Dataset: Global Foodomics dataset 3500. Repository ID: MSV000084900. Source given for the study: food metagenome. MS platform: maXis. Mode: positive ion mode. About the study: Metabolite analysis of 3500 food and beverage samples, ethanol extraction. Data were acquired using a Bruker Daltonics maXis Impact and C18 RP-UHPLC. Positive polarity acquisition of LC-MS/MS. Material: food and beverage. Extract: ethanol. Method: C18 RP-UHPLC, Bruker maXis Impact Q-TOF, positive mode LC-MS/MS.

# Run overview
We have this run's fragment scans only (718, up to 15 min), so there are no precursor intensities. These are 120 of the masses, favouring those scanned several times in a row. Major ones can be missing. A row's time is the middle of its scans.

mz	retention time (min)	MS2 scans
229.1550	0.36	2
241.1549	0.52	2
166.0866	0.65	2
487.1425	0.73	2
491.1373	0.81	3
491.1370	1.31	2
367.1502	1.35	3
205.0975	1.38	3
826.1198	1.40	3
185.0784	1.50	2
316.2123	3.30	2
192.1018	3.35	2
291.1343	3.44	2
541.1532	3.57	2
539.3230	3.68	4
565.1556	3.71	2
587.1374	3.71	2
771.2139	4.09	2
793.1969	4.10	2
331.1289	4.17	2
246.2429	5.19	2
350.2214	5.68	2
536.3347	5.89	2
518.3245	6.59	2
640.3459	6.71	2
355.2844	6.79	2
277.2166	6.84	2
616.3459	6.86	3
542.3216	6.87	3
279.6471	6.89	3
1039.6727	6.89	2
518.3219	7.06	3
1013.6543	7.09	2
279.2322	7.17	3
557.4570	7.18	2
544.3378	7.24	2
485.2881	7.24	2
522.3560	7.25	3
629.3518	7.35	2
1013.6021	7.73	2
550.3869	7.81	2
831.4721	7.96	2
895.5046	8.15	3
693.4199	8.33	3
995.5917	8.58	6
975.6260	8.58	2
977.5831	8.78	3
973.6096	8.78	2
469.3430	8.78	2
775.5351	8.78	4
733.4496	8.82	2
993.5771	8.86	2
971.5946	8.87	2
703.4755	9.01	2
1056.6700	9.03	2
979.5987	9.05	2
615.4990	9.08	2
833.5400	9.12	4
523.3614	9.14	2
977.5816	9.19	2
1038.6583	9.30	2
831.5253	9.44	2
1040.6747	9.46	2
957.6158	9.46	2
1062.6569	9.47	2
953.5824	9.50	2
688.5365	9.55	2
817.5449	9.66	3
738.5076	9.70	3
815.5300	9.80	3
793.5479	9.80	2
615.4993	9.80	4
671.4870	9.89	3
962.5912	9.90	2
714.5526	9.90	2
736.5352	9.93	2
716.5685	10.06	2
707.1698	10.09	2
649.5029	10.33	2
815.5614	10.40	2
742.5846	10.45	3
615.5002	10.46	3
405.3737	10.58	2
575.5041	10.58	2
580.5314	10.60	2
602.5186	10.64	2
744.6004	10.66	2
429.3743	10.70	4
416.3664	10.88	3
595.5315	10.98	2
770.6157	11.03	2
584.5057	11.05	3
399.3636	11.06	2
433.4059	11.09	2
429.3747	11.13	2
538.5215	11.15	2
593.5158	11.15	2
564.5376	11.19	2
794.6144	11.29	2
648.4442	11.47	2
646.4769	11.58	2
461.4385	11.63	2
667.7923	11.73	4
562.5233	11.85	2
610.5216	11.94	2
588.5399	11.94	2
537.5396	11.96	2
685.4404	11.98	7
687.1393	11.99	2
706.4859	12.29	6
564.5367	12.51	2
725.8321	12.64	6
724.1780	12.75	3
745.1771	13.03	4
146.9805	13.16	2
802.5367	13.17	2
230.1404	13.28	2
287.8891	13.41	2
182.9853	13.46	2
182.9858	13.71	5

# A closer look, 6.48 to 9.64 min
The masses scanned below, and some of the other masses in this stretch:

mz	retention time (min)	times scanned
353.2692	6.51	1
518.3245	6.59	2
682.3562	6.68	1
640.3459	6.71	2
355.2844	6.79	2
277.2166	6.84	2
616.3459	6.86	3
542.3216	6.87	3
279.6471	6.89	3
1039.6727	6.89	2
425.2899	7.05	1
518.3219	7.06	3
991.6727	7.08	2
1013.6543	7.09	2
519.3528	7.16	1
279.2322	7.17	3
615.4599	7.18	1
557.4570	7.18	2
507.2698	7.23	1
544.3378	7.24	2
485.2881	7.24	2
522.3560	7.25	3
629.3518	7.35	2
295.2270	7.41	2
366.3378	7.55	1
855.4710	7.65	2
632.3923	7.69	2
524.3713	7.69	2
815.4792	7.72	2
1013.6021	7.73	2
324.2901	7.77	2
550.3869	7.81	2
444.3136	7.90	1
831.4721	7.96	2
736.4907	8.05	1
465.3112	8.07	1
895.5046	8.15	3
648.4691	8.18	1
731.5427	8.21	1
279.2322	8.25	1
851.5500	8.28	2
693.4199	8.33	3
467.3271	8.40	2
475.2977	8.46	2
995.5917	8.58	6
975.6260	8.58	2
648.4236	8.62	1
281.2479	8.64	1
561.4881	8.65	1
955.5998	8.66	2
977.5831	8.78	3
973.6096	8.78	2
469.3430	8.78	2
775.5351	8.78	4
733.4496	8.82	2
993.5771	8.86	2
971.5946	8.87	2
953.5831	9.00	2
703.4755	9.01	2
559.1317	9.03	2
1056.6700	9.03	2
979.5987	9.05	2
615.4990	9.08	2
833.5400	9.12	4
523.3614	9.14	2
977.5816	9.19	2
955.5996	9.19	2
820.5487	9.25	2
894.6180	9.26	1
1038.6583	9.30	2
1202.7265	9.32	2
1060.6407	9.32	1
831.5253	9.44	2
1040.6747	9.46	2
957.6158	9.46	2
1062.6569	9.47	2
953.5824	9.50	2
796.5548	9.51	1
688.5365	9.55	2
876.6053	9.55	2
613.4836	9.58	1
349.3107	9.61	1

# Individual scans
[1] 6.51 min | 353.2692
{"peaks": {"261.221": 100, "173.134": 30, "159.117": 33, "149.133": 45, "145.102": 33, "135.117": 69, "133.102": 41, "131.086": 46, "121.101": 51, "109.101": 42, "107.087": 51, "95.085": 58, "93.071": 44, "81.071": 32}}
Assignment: Composition C21H37O4+; not identified further. Estimated probability 1.00. Class: Fatty Acyls.
Peak formulas, by exact mass:
81.071: C6H9+
93.071: C7H9+
95.085: C7H11+
107.087: C8H11+
109.101: C8H13+
121.101: C9H13+
131.086: C10H11+
133.102: C10H13+
135.117: C10H15+
145.102: C11H13+
149.133: C11H17+
159.117: C12H15+
173.134: C13H17+

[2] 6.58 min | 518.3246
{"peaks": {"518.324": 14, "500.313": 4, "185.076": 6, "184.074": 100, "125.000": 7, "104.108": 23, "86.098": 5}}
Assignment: Lipid: LPC 18:3 (C26H48NO7P, [M+H]+).
Peak formulas, by exact mass:
86.098: C5H12N+
104.108: C5H14NO+
125.000: C2H6O4P+
184.074: C5H15NO4P+
500.313: C26H47NO6P+
518.324: C26H49NO7P+ precursor

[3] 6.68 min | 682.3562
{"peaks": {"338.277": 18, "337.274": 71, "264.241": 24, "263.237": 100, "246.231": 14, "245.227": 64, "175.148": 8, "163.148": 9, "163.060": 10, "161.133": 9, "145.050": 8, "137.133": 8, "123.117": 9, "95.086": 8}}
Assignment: Fragments with one fitting formula: 163.148 C12H19+, 161.133 C12H17+, 137.133 C10H17+, 123.117 C9H15+, 95.086 C7H11+.

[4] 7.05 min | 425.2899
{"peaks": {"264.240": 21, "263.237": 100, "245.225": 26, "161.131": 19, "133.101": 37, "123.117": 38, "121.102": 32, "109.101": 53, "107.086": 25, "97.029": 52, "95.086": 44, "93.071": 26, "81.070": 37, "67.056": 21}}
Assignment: Composition C24H41O6+; not identified further. Estimated probability 0.99.
Peak formulas, by exact mass:
81.070: C6H9+
95.086: C7H11+
97.029: C5H5O2+
107.086: C8H11+
109.101: C8H13+
121.102: C9H13+
123.117: C9H15+
133.101: C10H13+

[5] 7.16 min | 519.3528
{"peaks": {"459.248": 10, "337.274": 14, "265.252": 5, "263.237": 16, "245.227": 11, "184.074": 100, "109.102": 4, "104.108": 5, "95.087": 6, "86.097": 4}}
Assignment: Fragments with one fitting formula: 104.108 C5H14NO+, 95.087 C7H11+.

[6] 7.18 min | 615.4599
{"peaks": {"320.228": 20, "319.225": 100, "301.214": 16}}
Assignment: Composition C36H64NaO6+; not identified further. Estimated probability 0.96. Class: Fatty Acyls.
Peak formulas, by exact mass:
301.214: C18H30NaO2+
319.225: C18H32NaO3+

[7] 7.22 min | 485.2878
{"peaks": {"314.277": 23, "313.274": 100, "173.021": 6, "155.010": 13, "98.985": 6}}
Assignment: Lipid LPG 16:0 (C22H45O9P, [M+H]+), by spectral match.
Peak formulas, by exact mass:
155.010: C3H8O5P+
173.021: C3H10O6P+
313.274: C19H37O3+

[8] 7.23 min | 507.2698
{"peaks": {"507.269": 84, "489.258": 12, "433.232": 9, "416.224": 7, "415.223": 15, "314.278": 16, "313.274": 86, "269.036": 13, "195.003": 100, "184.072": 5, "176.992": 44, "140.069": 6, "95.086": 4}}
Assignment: Appears at about the same time as scan 7, and together they fit one molecule, C22H45O9P, as [M+H]+ there and [M+Na]+ here. Lipid LPG 16:0 (C22H45O9P, [M+Na]+); chains and positions are not fixed. Estimated probability 0.91.
Peak formulas, by exact mass:
95.086: C7H11+
176.992: C3H7NaO5P+
195.003: C3H9NaO6P+
313.274: C19H37O3+
415.223: C19H37NaO6P+
507.269: C22H45NaO9P+ precursor

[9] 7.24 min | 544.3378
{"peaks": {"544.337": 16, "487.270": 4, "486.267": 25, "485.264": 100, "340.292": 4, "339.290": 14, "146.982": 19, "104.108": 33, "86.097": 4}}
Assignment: Tentative: LPC 18:1 (C26H52NO7P, [M+Na]+). (lysophosphatidylcholine).
Peak formulas, by exact mass:
86.097: C5H12N+
104.108: C5H14NO+
146.982: C2H5NaO4P+
485.264: C23H43NaO7P+
544.337: C26H52NNaO7P+ precursor

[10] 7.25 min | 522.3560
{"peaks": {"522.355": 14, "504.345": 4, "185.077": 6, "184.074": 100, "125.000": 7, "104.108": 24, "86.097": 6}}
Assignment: Comes out with scan 9, and the two masses fit one molecule, C26H52NO7P, as [M+Na]+ there and [M+H]+ here. LPC 18:1, C26H52NO7P, [M+H]+; lysophosphatidylcholine by its class-specific fragments. The chain is known only by its carbons and double bonds.
Peak formulas, by exact mass:
86.097: C5H12N+
104.108: C5H14NO+
125.000: C2H6O4P+
184.074: C5H15NO4P+
504.345: C26H51NO6P+
522.355: C26H53NO7P+ precursor

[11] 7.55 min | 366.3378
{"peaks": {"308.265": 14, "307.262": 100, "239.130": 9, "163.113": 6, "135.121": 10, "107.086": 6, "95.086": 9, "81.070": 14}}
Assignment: Fragments with one fitting formula: 163.113 C11H15O+, 107.086 C8H11+, 95.086 C7H11+, 81.070 C6H9+.

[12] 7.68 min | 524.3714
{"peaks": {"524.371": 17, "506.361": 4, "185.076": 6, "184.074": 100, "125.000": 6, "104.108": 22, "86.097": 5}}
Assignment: LPC 18:0, C26H54NO7P, [M+H]+; lysophosphatidylcholine by its class-specific fragments.
Peak formulas, by exact mass:
86.097: C5H12N+
104.108: C5H14NO+
125.000: C2H6O4P+
184.074: C5H15NO4P+
506.361: C26H53NO6P+
524.371: C26H55NO7P+ precursor

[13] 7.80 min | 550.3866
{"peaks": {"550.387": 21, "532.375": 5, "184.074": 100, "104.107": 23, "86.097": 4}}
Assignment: [M+H]+ of LPC 20:1, C28H56NO7P (rule-based lipid annotation).
Peak formulas, by exact mass:
86.097: C5H12N+
104.107: C5H14NO+
184.074: C5H15NO4P+
550.387: C28H57NO7P+ precursor

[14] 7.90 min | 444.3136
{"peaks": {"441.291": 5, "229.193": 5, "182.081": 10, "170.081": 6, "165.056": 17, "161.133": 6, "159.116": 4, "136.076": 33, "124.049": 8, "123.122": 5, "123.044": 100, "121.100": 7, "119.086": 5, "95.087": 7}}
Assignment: Fragments with one fitting formula: 161.133 C12H17+, 136.076 C8H10NO+. Possible markers: 136.076 (tyrosine immonium). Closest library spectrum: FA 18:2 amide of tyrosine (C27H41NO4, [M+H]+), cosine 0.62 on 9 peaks; too weak to name it. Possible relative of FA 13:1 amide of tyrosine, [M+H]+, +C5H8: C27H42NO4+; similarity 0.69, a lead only.

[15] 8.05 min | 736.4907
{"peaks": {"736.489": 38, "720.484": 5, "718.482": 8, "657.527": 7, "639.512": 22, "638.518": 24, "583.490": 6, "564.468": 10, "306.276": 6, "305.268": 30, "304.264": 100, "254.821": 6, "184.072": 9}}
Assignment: Best ion formula, uncertain: C41H71NO8P+. Estimated probability 0.65.
Peak formulas, by exact mass:
304.264: C20H34NO+
638.518: C41H68NO4+
718.482: C41H69NO7P+
736.489: C41H71NO8P+ precursor

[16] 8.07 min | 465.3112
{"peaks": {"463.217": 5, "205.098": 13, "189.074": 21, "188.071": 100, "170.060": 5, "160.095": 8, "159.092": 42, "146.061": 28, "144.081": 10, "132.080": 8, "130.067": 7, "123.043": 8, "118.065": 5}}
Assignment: Ion C29H41N2O3+, likely [M+H]+ of C29H40N2O3; structure open. Estimated probability 0.99. Class: Carboxylic acids and derivatives.
Peak formulas, by exact mass:
118.065: C8H8N+
144.081: C10H10N+
146.061: C9H8NO+
159.092: C10H11N2+
170.060: C11H8NO+
188.071: C11H10NO2+
205.098: C11H13N2O2+

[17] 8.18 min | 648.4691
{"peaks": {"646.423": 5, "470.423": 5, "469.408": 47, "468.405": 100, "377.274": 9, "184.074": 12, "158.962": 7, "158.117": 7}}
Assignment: A weak lead: HexCer 28:1;O4, C34H65NO10, [M+H]+. Estimated probability 0.59.
Peak formulas, by exact mass:
468.405: C28H54NO4+
470.423: C28H56NO4+

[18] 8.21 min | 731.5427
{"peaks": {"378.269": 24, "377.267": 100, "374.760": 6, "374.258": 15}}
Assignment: Composition C42H76NaO8+; not identified further. Estimated probability 0.99.
Peak formulas, by exact mass:
377.267: C21H38NaO4+

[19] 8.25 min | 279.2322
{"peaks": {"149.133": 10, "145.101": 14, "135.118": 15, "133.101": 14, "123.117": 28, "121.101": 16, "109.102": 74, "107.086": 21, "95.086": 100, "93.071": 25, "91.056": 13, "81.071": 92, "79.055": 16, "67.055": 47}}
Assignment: Probably FA 18:3, C18H30O2, as [M+H]+. Estimated probability 0.82.
Peak formulas, by exact mass:
67.055: C5H7+
79.055: C6H7+
81.071: C6H9+
93.071: C7H9+
95.086: C7H11+
107.086: C8H11+
109.102: C8H13+
121.101: C9H13+
123.117: C9H15+
133.101: C10H13+
135.118: C10H15+
145.101: C11H13+
149.133: C11H17+

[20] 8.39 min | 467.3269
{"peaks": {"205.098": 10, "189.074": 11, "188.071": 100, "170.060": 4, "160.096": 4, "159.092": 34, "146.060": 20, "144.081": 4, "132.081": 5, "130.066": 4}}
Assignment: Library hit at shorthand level: FA 18:2 amide of tryptophan | C29H42N2O3 | [M+H]+.
Peak formulas, by exact mass:
130.066: C9H8N+
132.081: C9H10N+
144.081: C10H10N+
146.060: C9H8NO+
159.092: C10H11N2+
170.060: C11H8NO+
188.071: C11H10NO2+
205.098: C11H13N2O2+

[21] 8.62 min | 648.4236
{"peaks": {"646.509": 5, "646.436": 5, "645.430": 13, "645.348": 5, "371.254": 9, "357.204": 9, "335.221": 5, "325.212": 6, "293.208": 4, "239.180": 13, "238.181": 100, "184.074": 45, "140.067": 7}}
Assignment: A weak lead: PS 27:0, C33H64NO10P, [M+H-H2O]+. Estimated probability 0.52.
Peak formulas, by exact mass:
184.074: C5H15NO4P+
238.181: C14H24NO2+
239.180: C18H23+
357.204: C15H34O7P+

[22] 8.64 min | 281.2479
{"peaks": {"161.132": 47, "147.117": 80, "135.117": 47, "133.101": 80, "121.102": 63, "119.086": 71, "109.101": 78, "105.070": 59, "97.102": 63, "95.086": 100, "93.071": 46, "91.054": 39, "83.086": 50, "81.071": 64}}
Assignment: Composition C18H33O2+; not identified further. Estimated probability 1.00. Class: Fatty Acyls.
Peak formulas, by exact mass:
81.071: C6H9+
83.086: C6H11+
91.054: C7H7+
93.071: C7H9+
95.086: C7H11+
97.102: C7H13+
105.070: C8H9+
109.101: C8H13+
119.086: C9H11+
121.102: C9H13+
133.101: C10H13+
135.117: C10H15+
147.117: C11H15+

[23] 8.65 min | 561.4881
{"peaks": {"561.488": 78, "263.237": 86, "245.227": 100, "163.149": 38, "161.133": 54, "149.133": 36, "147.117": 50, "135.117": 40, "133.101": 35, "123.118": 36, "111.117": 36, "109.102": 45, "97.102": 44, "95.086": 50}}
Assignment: Composition C36H65O4+; not identified further. Estimated probability 1.00. Class: Fatty Acyls.
Peak formulas, by exact mass:
95.086: C7H11+
97.102: C7H13+
109.102: C8H13+
111.117: C8H15+
123.118: C9H15+
133.101: C10H13+
135.117: C10H15+
147.117: C11H15+
149.133: C11H17+
161.133: C12H17+
163.149: C12H19+
245.227: C18H29+
263.237: C18H31O+
561.488: C36H65O4+ precursor

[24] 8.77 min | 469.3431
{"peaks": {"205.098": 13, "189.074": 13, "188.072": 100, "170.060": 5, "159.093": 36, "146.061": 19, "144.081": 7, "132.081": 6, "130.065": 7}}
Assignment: Composition C29H45N2O3+; not identified further. Estimated probability 1.00. Class: Carboxylic acids and derivatives.
Peak formulas, by exact mass:
132.081: C9H10N+
144.081: C10H10N+
146.061: C9H8NO+
159.093: C10H11N2+
188.072: C11H10NO2+
205.098: C11H13N2O2+

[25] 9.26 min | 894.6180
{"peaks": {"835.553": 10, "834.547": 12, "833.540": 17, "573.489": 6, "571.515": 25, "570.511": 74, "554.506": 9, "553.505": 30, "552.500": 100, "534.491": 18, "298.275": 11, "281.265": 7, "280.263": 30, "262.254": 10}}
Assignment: Best ion formula, uncertain: C48H90NNaO10P+. Another ion of the same compound would help confirm this. Estimated probability 0.61.
Peak formulas, by exact mass:
262.254: C18H32N+
298.275: C18H36NO2+
534.491: C34H64NO3+
570.511: C34H68NO5+

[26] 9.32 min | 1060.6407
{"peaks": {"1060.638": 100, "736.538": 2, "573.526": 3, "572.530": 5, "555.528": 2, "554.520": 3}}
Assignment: Best ion formula, uncertain: C52H95NNaO19+. Another ion of the same compound would help confirm this.

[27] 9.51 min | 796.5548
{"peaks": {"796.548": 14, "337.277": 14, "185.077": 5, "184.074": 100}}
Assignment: Best ion formula, uncertain: C44H79NO9P+. Estimated probability 0.72. Class: Glycerophospholipids.
Peak formulas, by exact mass:
184.074: C5H15NO4P+
337.277: C21H37O3+
796.548: C44H79NO9P+ precursor

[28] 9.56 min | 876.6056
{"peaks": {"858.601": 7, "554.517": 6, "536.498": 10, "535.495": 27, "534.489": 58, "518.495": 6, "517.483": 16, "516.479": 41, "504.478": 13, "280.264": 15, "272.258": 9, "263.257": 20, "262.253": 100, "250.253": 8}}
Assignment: A weak lead: Hex2Cer 34:2;O3, C46H85NO14, [M+H]+. Estimated probability 0.68.
Peak formulas, by exact mass:
250.253: C17H32N+
262.253: C18H32N+
272.258: C16H34NO2+
280.264: C18H34NO+
504.478: C33H62NO2+
516.479: C34H62NO2+
518.495: C34H64NO2+
534.489: C34H64NO3+
554.517: C34H68NO4+
858.601: C46H84NO13+

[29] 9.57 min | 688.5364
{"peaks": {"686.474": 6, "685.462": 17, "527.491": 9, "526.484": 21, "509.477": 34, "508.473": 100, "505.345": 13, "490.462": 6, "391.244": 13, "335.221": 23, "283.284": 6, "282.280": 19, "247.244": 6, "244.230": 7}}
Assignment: A weak lead: HexCer 32:1;O3, C38H73NO9, [M+H]+. Estimated probability 0.52.
Peak formulas, by exact mass:
247.244: C18H31+
282.280: C18H36NO+
490.462: C32H60NO2+
508.473: C32H62NO3+
526.484: C32H64NO4+

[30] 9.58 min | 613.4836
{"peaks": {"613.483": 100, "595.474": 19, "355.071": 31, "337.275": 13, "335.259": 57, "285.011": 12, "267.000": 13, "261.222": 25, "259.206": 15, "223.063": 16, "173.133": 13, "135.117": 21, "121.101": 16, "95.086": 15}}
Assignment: Ion C39H65O5+, likely [M+H]+ of C39H64O5; structure open. Estimated probability 0.97. Class: Glycerolipids.
Peak formulas, by exact mass:
95.086: C7H11+
121.101: C9H13+
135.117: C10H15+
173.133: C13H17+
259.206: C18H27O+
261.222: C18H29O+
335.259: C21H35O3+
337.275: C21H37O3+
595.474: C39H63O4+
613.483: C39H65O5+ precursor

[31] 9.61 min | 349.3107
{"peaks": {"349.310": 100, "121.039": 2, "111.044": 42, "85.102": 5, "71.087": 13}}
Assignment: Ion C23H41O2+, likely [M+H]+ of C23H40O2; structure open. Estimated probability 0.89.
Peak formulas, by exact mass:
71.087: C5H11+
85.102: C6H13+
111.044: C6H7O2+
349.310: C23H41O2+ precursor
Possible structures for C23H40O2 [M+H]+ (probability):
0.37 5-Heptadecylresorcinol, CCCCCCCCCCCCCCCCCc1cc(O)cc(O)c1
0.09 4-heptadecoxyphenol, CCCCCCCCCCCCCCCCCOc1ccc(O)cc1
0.08 5-(15-methylhexadecyl)benzene-1,3-diol, CC(C)CCCCCCCCCCCCCCc1cc(O)cc(O)c1
0.06 4-heptadecylcatechol, CCCCCCCCCCCCCCCCCc1ccc(O)c(O)c1
0.05 3-Heptadecylcatechol, CCCCCCCCCCCCCCCCCc1cccc(O)c1O
0.35 none of these

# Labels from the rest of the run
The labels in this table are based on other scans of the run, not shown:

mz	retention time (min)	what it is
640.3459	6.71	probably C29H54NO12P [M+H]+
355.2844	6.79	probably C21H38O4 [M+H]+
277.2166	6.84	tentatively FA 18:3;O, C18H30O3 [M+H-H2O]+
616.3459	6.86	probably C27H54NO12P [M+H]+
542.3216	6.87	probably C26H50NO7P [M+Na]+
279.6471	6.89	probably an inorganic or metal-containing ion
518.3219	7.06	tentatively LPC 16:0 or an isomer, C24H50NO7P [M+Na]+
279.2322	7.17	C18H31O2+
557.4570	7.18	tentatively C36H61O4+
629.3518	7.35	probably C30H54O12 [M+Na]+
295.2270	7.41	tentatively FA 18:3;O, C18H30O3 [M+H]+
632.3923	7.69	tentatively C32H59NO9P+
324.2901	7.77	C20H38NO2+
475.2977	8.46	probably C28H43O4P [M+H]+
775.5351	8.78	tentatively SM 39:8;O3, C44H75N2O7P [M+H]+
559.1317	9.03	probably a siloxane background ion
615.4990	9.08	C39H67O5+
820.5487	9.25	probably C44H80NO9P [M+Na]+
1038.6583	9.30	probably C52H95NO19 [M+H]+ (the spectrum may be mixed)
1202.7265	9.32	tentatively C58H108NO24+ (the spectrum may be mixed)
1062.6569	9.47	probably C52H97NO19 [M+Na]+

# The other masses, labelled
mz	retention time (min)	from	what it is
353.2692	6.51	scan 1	C21H37O4+
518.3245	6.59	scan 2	LPC 18:3, C26H48NO7P [M+H]+
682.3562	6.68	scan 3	unknown
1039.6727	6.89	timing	probably [2M+H]+ of the molecule that gives 542.3216 (C26H50NO7P)
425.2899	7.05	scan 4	C24H41O6+
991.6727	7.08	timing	probably [2M+H]+ of the molecule that gives 518.3219 (tentatively LPC 16:0 or an isomer)
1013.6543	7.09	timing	probably [2M+Na]+ of the molecule that gives 518.3219 (tentatively LPC 16:0 or an isomer)
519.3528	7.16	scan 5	unknown
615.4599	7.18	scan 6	C36H64NaO6+
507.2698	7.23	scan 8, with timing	probably [M+Na]+ of the molecule that gives 485.2881 (putatively LPG 16:0)
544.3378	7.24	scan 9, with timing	probably [M+Na]+ of the molecule that gives 522.3560 (LPC 18:1)
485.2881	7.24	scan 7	putatively LPG 16:0, C22H45O9P [M+H]+
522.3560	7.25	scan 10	LPC 18:1, C26H52NO7P [M+H]+
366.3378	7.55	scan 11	unknown
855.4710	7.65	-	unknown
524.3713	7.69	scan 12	LPC 18:0, C26H54NO7P [M+H]+
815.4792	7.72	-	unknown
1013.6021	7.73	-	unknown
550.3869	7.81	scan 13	LPC 20:1, C28H56NO7P [M+H]+
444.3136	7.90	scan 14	unknown
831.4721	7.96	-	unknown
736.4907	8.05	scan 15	tentatively C41H71NO8P+
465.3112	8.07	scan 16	probably C29H40N2O3 [M+H]+
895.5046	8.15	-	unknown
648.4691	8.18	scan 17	tentatively HexCer 28:1;O4, C34H65NO10 [M+H]+
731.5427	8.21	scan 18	C42H76NaO8+
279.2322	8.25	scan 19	likely FA 18:3, C18H30O2 [M+H]+
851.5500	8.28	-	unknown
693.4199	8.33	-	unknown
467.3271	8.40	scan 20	putatively FA 18:2 amide of tryptophan, C29H42N2O3 [M+H]+
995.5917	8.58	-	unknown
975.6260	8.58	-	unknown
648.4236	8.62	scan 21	tentatively PS 27:0, C33H64NO10P [M+H-H2O]+
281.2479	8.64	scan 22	C18H33O2+
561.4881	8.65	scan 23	C36H65O4+
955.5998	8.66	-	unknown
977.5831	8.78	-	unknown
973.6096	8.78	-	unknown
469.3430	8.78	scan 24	C29H45N2O3+
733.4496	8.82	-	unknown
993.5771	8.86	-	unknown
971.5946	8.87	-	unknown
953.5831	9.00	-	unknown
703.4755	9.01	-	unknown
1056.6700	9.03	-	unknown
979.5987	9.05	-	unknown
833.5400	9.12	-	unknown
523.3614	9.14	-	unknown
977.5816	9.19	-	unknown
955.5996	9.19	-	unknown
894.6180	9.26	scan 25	tentatively C48H90NNaO10P+
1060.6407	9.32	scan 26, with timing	probably [M+Na]+ of the molecule that gives 1038.6583 (C52H95NO19)
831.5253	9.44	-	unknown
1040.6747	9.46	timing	probably [M+H]+ of the molecule that gives 1062.6569 (C52H97NO19)
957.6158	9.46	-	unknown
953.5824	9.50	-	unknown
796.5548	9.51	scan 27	tentatively C44H79NO9P+
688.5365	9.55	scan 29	tentatively HexCer 32:1;O3, C38H73NO9 [M+H]+
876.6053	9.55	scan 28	tentatively Hex2Cer 34:2;O3, C46H85NO14 [M+H]+
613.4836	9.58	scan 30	probably C39H64O5 [M+H]+
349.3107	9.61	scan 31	probably C23H40O2 [M+H]+

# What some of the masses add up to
- At 6.87 min, 2 masses probably come from one molecule, C26H50NO7P: 542.3216 [M+Na]+ and 1039.6727 [2M+H]+.
- At 7.06 min, 3 masses probably come from one molecule, tentatively LPC 16:0 or an isomer (C24H50NO7P): 518.3219 [M+Na]+, 991.6727 [2M+H]+ and 1013.6543 [2M+Na]+.
- At 7.24 min, 2 masses probably come from one molecule, putatively LPG 16:0 (C22H45O9P): 485.2881 [M+H]+ and 507.2698 [M+Na]+.
- At 7.25 min, 2 masses probably come from one molecule, LPC 18:1 (C26H52NO7P): 522.3560 [M+H]+ and 544.3378 [M+Na]+.
- At 9.30 min, 2 masses probably come from one molecule, C52H95NO19: 1038.6583 [M+H]+ and 1060.6407 [M+Na]+.
- At 9.47 min, 2 masses probably come from one molecule, C52H97NO19: 1062.6569 [M+Na]+ and 1040.6747 [M+H]+.